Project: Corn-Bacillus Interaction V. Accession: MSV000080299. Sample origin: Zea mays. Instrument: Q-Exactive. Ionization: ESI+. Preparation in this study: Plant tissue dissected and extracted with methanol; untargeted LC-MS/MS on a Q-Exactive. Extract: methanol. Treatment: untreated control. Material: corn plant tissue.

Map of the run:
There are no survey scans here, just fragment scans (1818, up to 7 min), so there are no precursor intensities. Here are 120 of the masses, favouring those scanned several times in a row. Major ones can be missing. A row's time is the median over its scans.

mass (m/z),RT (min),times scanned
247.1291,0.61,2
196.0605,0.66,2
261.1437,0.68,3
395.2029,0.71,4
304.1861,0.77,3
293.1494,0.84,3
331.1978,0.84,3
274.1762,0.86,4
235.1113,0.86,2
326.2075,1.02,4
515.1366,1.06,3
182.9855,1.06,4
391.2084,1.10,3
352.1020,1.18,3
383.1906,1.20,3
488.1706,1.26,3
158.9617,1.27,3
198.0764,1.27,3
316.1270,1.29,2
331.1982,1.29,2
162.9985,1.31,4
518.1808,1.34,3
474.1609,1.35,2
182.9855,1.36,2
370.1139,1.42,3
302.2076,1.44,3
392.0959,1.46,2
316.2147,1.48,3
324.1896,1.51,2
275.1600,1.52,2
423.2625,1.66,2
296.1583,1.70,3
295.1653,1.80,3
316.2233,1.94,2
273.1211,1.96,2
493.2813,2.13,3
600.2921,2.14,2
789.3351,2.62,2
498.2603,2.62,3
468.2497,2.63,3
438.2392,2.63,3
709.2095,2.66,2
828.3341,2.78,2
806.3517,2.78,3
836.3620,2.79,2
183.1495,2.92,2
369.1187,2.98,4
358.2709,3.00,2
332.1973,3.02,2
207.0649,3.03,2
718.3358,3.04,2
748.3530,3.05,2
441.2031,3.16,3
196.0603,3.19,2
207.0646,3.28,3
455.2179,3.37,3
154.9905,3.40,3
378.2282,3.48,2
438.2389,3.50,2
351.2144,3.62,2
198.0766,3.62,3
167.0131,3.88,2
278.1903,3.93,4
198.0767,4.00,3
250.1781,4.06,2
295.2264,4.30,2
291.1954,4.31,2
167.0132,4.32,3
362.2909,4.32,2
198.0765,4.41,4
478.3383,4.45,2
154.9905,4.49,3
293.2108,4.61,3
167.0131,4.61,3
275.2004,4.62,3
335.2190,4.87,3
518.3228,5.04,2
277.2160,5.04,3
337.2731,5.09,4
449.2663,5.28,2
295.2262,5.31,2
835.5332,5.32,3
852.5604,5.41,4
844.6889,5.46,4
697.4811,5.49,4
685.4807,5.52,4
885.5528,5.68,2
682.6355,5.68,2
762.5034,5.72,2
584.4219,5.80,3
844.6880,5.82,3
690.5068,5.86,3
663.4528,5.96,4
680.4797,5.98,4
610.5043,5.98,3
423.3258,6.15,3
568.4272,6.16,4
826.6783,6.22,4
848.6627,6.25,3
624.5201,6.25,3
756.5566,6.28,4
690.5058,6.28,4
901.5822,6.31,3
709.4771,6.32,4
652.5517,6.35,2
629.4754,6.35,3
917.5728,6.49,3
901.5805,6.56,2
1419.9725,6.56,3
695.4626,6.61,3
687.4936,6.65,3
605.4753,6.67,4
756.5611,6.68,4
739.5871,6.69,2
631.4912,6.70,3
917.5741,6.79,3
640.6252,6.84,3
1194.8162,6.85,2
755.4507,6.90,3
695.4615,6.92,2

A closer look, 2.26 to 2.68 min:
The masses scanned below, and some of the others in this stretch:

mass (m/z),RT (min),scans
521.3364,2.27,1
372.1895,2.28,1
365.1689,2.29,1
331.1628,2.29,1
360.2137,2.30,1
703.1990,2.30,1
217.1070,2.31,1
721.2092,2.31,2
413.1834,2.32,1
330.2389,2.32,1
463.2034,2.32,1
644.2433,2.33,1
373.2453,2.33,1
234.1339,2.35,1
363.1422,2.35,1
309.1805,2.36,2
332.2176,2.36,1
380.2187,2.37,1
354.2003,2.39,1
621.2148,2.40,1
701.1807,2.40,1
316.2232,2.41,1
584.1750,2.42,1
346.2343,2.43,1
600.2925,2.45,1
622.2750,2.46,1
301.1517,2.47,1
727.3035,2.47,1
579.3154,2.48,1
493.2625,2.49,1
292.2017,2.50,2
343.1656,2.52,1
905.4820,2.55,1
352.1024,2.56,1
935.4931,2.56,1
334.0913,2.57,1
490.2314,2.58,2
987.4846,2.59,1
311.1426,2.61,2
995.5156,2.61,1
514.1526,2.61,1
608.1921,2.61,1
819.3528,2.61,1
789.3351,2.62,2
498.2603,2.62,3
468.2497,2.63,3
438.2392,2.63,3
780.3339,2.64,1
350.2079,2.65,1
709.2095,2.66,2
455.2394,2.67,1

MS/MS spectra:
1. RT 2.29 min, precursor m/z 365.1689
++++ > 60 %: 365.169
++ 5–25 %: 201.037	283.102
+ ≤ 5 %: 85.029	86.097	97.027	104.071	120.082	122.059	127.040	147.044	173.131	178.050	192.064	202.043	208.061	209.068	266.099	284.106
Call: Fragments with one fitting formula: 127.040 C6H7O3+, 104.071 C4H10NO2+, 86.097 C5H12N+, 85.029 C4H5O2+.

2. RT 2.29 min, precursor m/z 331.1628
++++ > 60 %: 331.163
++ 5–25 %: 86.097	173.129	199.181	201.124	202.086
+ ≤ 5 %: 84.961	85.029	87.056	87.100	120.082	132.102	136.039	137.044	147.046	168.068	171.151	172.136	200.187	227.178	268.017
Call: Likely formula C16H24N2O4 ([M+Na]+, ion C16H24N2NaO4+). (p = 0.92). Likely class: Carboxylic acids and derivatives. Another ion of the same compound would help confirm this.
Peak assignments:
- 331.163 C16H24N2NaO4+ precursor
- 202.086 C12H12NO2+
- 173.129 C8H17N2O2+
- 136.039 C7H6NO2+
- 132.102 C6H14NO2+
- 120.082 C8H10N+
- 87.056 C3H7N2O+
- 86.097 C5H12N+
- 85.029 C4H5O2+

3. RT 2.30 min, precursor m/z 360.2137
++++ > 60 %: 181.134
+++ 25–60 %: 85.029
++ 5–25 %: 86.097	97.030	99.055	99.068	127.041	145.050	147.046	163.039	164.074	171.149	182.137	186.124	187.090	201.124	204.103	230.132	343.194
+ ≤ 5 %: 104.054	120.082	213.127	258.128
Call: Ion formula probably C16H30N3O6+. (p = 0.59).
Peak assignments:
- 213.127 C15H17O+
- 201.124 C9H17N2O3+
- 186.124 C8H16N3O2+
- 181.134 C10H17N2O+
- 171.149 C9H19N2O+
- 163.039 C9H7O3+
- 145.050 C6H9O4+
- 127.041 C9H5N+•
- 99.055 C4H7N2O+
- 97.030 C5H5O2+
- 86.097 C5H12N+
- 85.029 C4H5O2+

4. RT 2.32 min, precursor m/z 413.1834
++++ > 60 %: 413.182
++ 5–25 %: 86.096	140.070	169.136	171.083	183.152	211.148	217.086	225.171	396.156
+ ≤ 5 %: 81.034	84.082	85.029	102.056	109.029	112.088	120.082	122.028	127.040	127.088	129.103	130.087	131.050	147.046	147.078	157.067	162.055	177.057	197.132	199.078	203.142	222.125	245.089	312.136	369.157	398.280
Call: Neutral losses: NH3 to 396.156. Fragments with one fitting formula: 129.103 C6H13N2O+, 120.082 C8H10N+, 109.029 C6H5O2+, 102.056 C4H8NO2+, 86.096 C5H12N+, 85.029 C4H5O2+, 84.082 C5H10N+, 81.034 C5H5O+. Commonly read as 86.096 (leucine or isoleucine immonium), 84.082 (lysine or pipecolate immonium), though other structures fit.

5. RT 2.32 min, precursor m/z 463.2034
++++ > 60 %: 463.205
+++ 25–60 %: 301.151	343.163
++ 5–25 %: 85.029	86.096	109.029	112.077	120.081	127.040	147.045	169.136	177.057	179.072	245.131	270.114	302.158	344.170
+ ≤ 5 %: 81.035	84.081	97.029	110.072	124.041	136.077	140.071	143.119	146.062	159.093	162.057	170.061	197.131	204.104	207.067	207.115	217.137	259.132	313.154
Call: Likely formula C23H27NO8 ([M+NH4]+, ion C23H31N2O8+). This scan alone may not settle the call. (p = 0.75).
Structure candidates for C23H27NO8 [M+NH4]+, most likely first:
- O=C(C=Cc1ccc(O)cc1)NCCc1ccc(OC2OC(CO)C(O)C(O)C2O)cc1 0.15
- O=C(C=Cc1ccc(OC2OC(CO)C(O)C(O)C2O)cc1)NCCc1ccc(O)cc1 0.14
- other 0.71
Peak assignments:
- 463.205 C23H31N2O8+ precursor
- 344.170 C16H26NO7+
- 313.154 C18H21N2O3+
- 302.158 C14H24NO6+
- 301.151 C14H23NO6+•
- 270.114 C16H16NO3+
- 259.132 C16H19O3+
- 207.115 C16H15+
- 207.067 C11H11O4+
- 197.131 C15H17+
- 179.072 C13H9N+•
- 177.057 C13H7N+•
- 147.045 C9H7O2+
- 140.071 C7H10NO2+
- 136.077 C8H10NO+
- 120.081 C8H10N+
- 109.029 C6H5O2+
- 97.029 C5H5O2+
- 86.096 C5H12N+
- 85.029 C4H5O2+
- 84.081 C5H10N+
- 81.035 C5H5O+

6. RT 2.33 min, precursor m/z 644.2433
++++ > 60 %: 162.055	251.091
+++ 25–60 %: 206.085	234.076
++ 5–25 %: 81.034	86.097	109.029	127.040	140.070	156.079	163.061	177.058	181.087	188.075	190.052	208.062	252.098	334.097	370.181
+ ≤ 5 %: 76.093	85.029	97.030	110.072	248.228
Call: Fragments with one fitting formula: 109.029 C6H5O2+, 86.097 C5H12N+, 81.034 C5H5O+.

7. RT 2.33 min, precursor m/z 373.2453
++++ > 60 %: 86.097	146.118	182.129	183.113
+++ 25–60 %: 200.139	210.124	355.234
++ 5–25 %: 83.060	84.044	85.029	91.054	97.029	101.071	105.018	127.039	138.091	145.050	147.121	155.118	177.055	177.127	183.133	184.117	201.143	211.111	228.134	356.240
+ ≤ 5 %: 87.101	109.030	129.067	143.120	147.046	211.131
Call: Likely formula C17H32N4O5 ([M+H]+, ion C17H33N4O5+). (p = 0.96). Likely class: Polypeptides.
Peak assignments:
- 355.234 C17H31N4O4+ (H2O lost)
- 228.134 C10H18N3O3+
- 211.111 C15H15O+
- 210.124 C10H16N3O2+
- 200.139 C9H18N3O2+
- 183.113 C9H15N2O2+
- 182.129 C9H16N3O+
- 177.127 C12H17O+
- 177.055 C10H9O3+
- 155.118 C8H15N2O+
- 146.118 C7H16NO2+
- 145.050 C6H9O4+
- 138.091 C8H12NO+
- 127.039 C6H7O3+
- 105.018 C3H5O4+
- 101.071 C4H9N2O+
- 97.029 C5H5O2+
- 91.054 C7H7+
- 86.097 C5H12N+
- 85.029 C4H5O2+
- 84.044 C4H6NO+
- 83.060 C4H7N2+

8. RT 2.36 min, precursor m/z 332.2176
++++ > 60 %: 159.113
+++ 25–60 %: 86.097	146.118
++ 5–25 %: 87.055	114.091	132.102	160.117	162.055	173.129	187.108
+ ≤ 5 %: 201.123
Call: Likely formula C15H29N3O5 ([M+H]+, ion C15H30N3O5+). (p = 0.99).
Peak assignments:
- 201.123 C9H17N2O3+
- 187.108 C8H15N2O3+
- 173.129 C8H17N2O2+
- 162.055 C9H8NO2+
- 159.113 C7H15N2O2+
- 146.118 C7H16NO2+
- 132.102 C6H14NO2+
- 114.091 C6H12NO+
- 87.055 C3H7N2O+
- 86.097 C5H12N+

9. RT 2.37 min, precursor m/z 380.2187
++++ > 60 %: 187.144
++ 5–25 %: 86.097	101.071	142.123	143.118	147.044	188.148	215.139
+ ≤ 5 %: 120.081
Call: Likely formula C19H29N3O5 ([M+H]+, ion C19H30N3O5+). (p = 0.98). Likely class: Polypeptides.
Structure candidates for C19H29N3O5 [M+H]+, most likely first:
- Thr-Ile-Phe, CCC(C)C(NC(=O)C(N)C(C)O)C(=O)NC(Cc1ccccc1)C(=O)O 0.44
- Thr-Leu-Phe, CC(C)CC(NC(=O)C(N)C(C)O)C(=O)NC(Cc1ccccc1)C(=O)O 0.07
- other 0.49
Peak assignments:
- 215.139 C10H19N2O3+
- 187.144 C9H19N2O2+
- 147.044 C9H7O2+
- 143.118 C7H15N2O+
- 142.123 C8H16NO+
- 120.081 C8H10N+
- 101.071 C4H9N2O+
- 86.097 C5H12N+

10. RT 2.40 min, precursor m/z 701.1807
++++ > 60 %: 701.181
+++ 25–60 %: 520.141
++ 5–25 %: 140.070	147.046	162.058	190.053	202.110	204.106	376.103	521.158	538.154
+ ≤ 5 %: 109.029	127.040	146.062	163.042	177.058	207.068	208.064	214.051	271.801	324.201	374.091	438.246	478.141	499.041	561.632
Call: The ion is best explained as C30H35F2N2O13S+.
Peak assignments:
- 701.181 C30H35F2N2O13S+ precursor
- 499.041 C19H13F2N2O12+
- 208.064 C7H14NO4S+
- 204.106 C9H18NO2S+
- 177.058 C7H13O3S+
- 162.058 C6H12NO2S+
- 147.046 C6H8FO3+
- 146.062 C6H12NOS+
- 140.070 C7H10NO2+

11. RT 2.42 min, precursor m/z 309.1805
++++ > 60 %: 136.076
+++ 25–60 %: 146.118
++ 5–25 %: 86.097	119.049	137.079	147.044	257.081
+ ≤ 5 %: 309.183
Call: Elutes with scan 2, and together they fit one molecule, C16H24N2O4, as [M+Na]+ there and [M+H]+ here. That would make the ion C16H25N2O4+.
Peak assignments:
- 309.183 C16H25N2O4+ precursor
- 147.044 C9H7O2+
- 146.118 C7H16NO2+
- 136.076 C8H10NO+
- 119.049 C8H7O+
- 86.097 C5H12N+

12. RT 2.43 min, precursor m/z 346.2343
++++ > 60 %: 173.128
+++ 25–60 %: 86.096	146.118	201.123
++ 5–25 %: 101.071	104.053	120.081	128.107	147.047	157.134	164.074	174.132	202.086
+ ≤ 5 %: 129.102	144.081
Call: Likely formula C16H31N3O5 ([M+H]+, ion C16H32N3O5+). (p = 0.92).
Peak assignments:
- 201.123 C9H17N2O3+
- 173.128 C8H17N2O2+
- 157.134 C8H17N2O+
- 146.118 C7H16NO2+
- 144.081 C10H10N+
- 129.102 C6H13N2O+
- 128.107 C7H14NO+
- 120.081 C8H10N+
- 101.071 C4H9N2O+
- 86.096 C5H12N+

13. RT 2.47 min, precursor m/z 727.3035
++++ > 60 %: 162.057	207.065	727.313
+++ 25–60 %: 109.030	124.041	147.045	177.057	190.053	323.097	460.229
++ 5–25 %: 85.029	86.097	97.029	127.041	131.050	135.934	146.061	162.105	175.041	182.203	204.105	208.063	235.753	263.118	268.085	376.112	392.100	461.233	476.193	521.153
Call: Fragments with one fitting formula: 109.030 C6H5O2+, 97.029 C5H5O2+, 86.097 C5H12N+, 85.029 C4H5O2+.

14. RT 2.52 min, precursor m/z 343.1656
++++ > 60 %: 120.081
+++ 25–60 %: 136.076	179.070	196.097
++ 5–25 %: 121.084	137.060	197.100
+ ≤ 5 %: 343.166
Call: Likely formula C19H22N2O4 ([M+H]+, ion C19H23N2O4+). (p = 0.97). Likely class: Carboxylic acids and derivatives.
Structure candidates for C19H22N2O4 [M+H]+, most likely first:
- COC(=O)C(Cc1ccc(O)cc1)NC(=O)C(N)Cc1ccccc1 (in silico) 0.19
- other 0.81
Peak assignments:
- 343.166 C19H23N2O4+ precursor
- 196.097 C10H14NO3+
- 179.070 C10H11O3+
- 137.060 C8H9O2+
- 136.076 C8H10NO+
- 120.081 C8H10N+

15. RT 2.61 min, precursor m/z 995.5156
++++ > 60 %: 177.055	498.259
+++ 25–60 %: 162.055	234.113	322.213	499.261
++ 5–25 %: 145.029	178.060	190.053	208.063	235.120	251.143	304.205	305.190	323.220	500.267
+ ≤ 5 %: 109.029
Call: The ion is C54H71N6O12+. (p = 0.98).
Peak assignments:
- 322.213 C17H28N3O3+
- 305.190 C22H25O+
- 304.205 C22H26N+
- 251.143 C18H19O+
- 235.120 C11H15N4O2+
- 234.113 C13H16NO3+
- 208.063 C11H6N5+
- 177.055 C10H9O3+
- 162.055 C9H8NO2+
- 145.029 C9H5O2+
- 109.029 C6H5O2+

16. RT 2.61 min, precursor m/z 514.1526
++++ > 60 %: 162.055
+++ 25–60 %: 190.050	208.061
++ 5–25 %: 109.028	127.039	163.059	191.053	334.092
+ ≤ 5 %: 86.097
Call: The ion is C22H28NO13+. This scan alone may not settle the call. (p = 0.90).
Peak assignments:
- 334.092 C16H16NO7+
- 208.061 C10H10NO4+
- 190.050 C10H8NO3+
- 162.055 C9H8NO2+
- 127.039 C6H7O3+
- 109.028 C6H5O2+
- 86.097 C5H12N+

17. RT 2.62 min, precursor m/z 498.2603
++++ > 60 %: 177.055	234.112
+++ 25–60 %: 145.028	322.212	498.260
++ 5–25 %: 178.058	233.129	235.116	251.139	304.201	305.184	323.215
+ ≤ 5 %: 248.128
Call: Putatively Di-feruloyl-spermidine (C27H35N3O6, [M+H]+): COc1cc(C=CC(=O)NCCCCNCCCNC(=O)C=Cc2ccc(O)c(OC)c2)ccc1O. (Benzenoids / Phenols).
Peak assignments:
- 498.260 C27H36N3O6+ precursor
- 322.212 C17H28N3O3+
- 234.112 C13H16NO3+ (*CCCNC(=O)C=Cc1ccc(O)c(OC)c1)
- 177.055 C10H9O3+ feruloyl acylium
- 145.028 C9H5O2+

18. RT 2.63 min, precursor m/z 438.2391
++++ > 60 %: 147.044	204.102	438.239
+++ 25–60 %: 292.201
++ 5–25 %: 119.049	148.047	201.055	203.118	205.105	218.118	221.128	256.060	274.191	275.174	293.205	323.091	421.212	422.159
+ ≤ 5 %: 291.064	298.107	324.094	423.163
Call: The ion is C25H32N3O4+. (p = 1.00).
Peak assignments:
- 438.239 C25H32N3O4+ precursor
- 421.212 C25H29N2O4+ (NH3 lost)
- 298.107 C17H16NO4+
- 292.201 C16H26N3O2+
- 275.174 C16H23N2O2+
- 274.191 C16H24N3O+
- 256.060 C14H10NO4+
- 221.128 C12H17N2O2+
- 218.118 C13H16NO2+
- 204.102 C12H14NO2+
- 203.118 C12H15N2O+
- 201.055 C12H9O3+
- 147.044 C9H7O2+
- 119.049 C8H7O+

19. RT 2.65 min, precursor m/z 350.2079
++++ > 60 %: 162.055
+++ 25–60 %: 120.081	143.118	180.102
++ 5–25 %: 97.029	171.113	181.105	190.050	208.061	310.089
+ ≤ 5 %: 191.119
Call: Likely formula C18H27N3O4 ([M+H]+, ion C18H28N3O4+). (p = 0.97).
Structure candidates for C18H27N3O4 [M+H]+, most likely first:
- COC(=O)C(Cc1ccccc1)NC(=O)C(NC(=O)C(C)N)C(C)C (in silico) 0.14
- other 0.86
Peak assignments:
- 208.061 C10H10NO4+
- 191.119 C11H15N2O+
- 190.050 C10H8NO3+
- 180.102 C10H14NO2+
- 171.113 C8H15N2O2+
- 162.055 C9H8NO2+
- 143.118 C7H15N2O+
- 120.081 C8H10N+
- 97.029 C5H5O2+

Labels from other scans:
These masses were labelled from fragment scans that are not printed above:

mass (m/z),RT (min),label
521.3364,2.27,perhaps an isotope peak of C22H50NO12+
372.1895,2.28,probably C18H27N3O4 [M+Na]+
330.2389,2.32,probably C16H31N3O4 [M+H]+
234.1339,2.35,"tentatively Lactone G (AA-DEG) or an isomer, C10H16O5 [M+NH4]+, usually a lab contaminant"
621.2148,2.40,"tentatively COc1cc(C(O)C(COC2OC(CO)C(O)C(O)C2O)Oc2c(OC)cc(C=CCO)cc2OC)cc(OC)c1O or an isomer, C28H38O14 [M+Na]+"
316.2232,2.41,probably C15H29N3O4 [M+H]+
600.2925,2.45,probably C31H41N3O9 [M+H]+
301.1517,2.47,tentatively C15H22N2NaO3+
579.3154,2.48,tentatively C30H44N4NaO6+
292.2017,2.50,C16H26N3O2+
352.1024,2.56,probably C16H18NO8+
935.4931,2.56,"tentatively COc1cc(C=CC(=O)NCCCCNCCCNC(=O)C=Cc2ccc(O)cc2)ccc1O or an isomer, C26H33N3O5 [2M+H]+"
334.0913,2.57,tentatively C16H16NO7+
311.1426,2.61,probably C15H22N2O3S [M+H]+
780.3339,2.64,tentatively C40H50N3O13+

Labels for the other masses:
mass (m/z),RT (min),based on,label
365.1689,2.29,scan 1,unknown
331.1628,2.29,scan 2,probably C16H24N2O4 [M+Na]+
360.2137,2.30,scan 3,tentatively C16H30N3O6+
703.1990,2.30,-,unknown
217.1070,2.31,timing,"probably [M+H]+ of the molecule that gives 234.1339 (tentatively Lactone G (AA-DEG) or an isomer), usually a lab contaminant"
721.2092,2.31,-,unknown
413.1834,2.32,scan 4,unknown
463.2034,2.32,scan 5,probably C23H27NO8 [M+NH4]+
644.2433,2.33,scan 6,unknown
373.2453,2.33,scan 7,probably C17H32N4O5 [M+H]+
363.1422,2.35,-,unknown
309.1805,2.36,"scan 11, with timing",probably [M+H]+ of the molecule that gives 331.1628 (C16H24N2O4)
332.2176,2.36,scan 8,probably C15H29N3O5 [M+H]+
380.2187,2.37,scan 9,probably C19H29N3O5 [M+H]+
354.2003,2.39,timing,probably [M+Na]+ of the molecule that gives 332.2176 (C15H29N3O5)
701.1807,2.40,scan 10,C30H35F2N2O13S+
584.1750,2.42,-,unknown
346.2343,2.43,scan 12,probably C16H31N3O5 [M+H]+
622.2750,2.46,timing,probably [M+Na]+ of the molecule that gives 600.2925 (C31H41N3O9)
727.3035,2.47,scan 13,unknown
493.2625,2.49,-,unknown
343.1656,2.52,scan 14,probably C19H22N2O4 [M+H]+
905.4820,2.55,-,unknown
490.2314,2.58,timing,probably [M+Na]+ of the molecule that gives 935.4931 (C26H33N3O5)
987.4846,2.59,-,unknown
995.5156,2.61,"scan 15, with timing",probably [2M+H]+ of the molecule that gives 498.2603 (putatively Di-feruloyl-spermidine)
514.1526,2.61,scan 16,probably C22H28NO13+
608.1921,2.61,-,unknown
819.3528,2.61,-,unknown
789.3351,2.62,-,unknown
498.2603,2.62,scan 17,"putatively Di-feruloyl-spermidine, C27H35N3O6 [M+H]+"
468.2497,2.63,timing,probably [M+H]+ of the molecule that gives 935.4931 (C26H33N3O5)
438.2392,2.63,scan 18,C25H32N3O4+
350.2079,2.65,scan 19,probably C18H27N3O4 [M+H]+
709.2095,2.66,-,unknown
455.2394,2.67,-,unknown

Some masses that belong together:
- At 2.29 min, 2 masses probably come from one molecule, C16H24N2O4: 331.1628 [M+Na]+ and 309.1805 [M+H]+.
- At 2.35 min, 2 masses probably come from one molecule, tentatively Lactone G (AA-DEG) or an isomer (C10H16O5), usually a lab contaminant: 234.1339 [M+NH4]+ and 217.1070 [M+H]+.
- At 2.36 min, 2 masses probably come from one molecule, C15H29N3O5: 332.2176 [M+H]+ and 354.2003 [M+Na]+.
- At 2.45 min, 2 masses probably come from one molecule, C31H41N3O9: 600.2925 [M+H]+ and 622.2750 [M+Na]+.
- At 2.56 min, 3 masses probably come from one molecule, tentatively COc1cc(C=CC(=O)NCCCCNCCCNC(=O)C=Cc2ccc(O)cc2)ccc1O or an isomer (C26H33N3O5): 935.4931 [2M+H]+, 468.2497 [M+H]+ and 490.2314 [M+Na]+.
- At 2.62 min, 2 masses probably come from one molecule, putatively Di-feruloyl-spermidine (C27H35N3O6): 498.2603 [M+H]+ and 995.5156 [2M+H]+.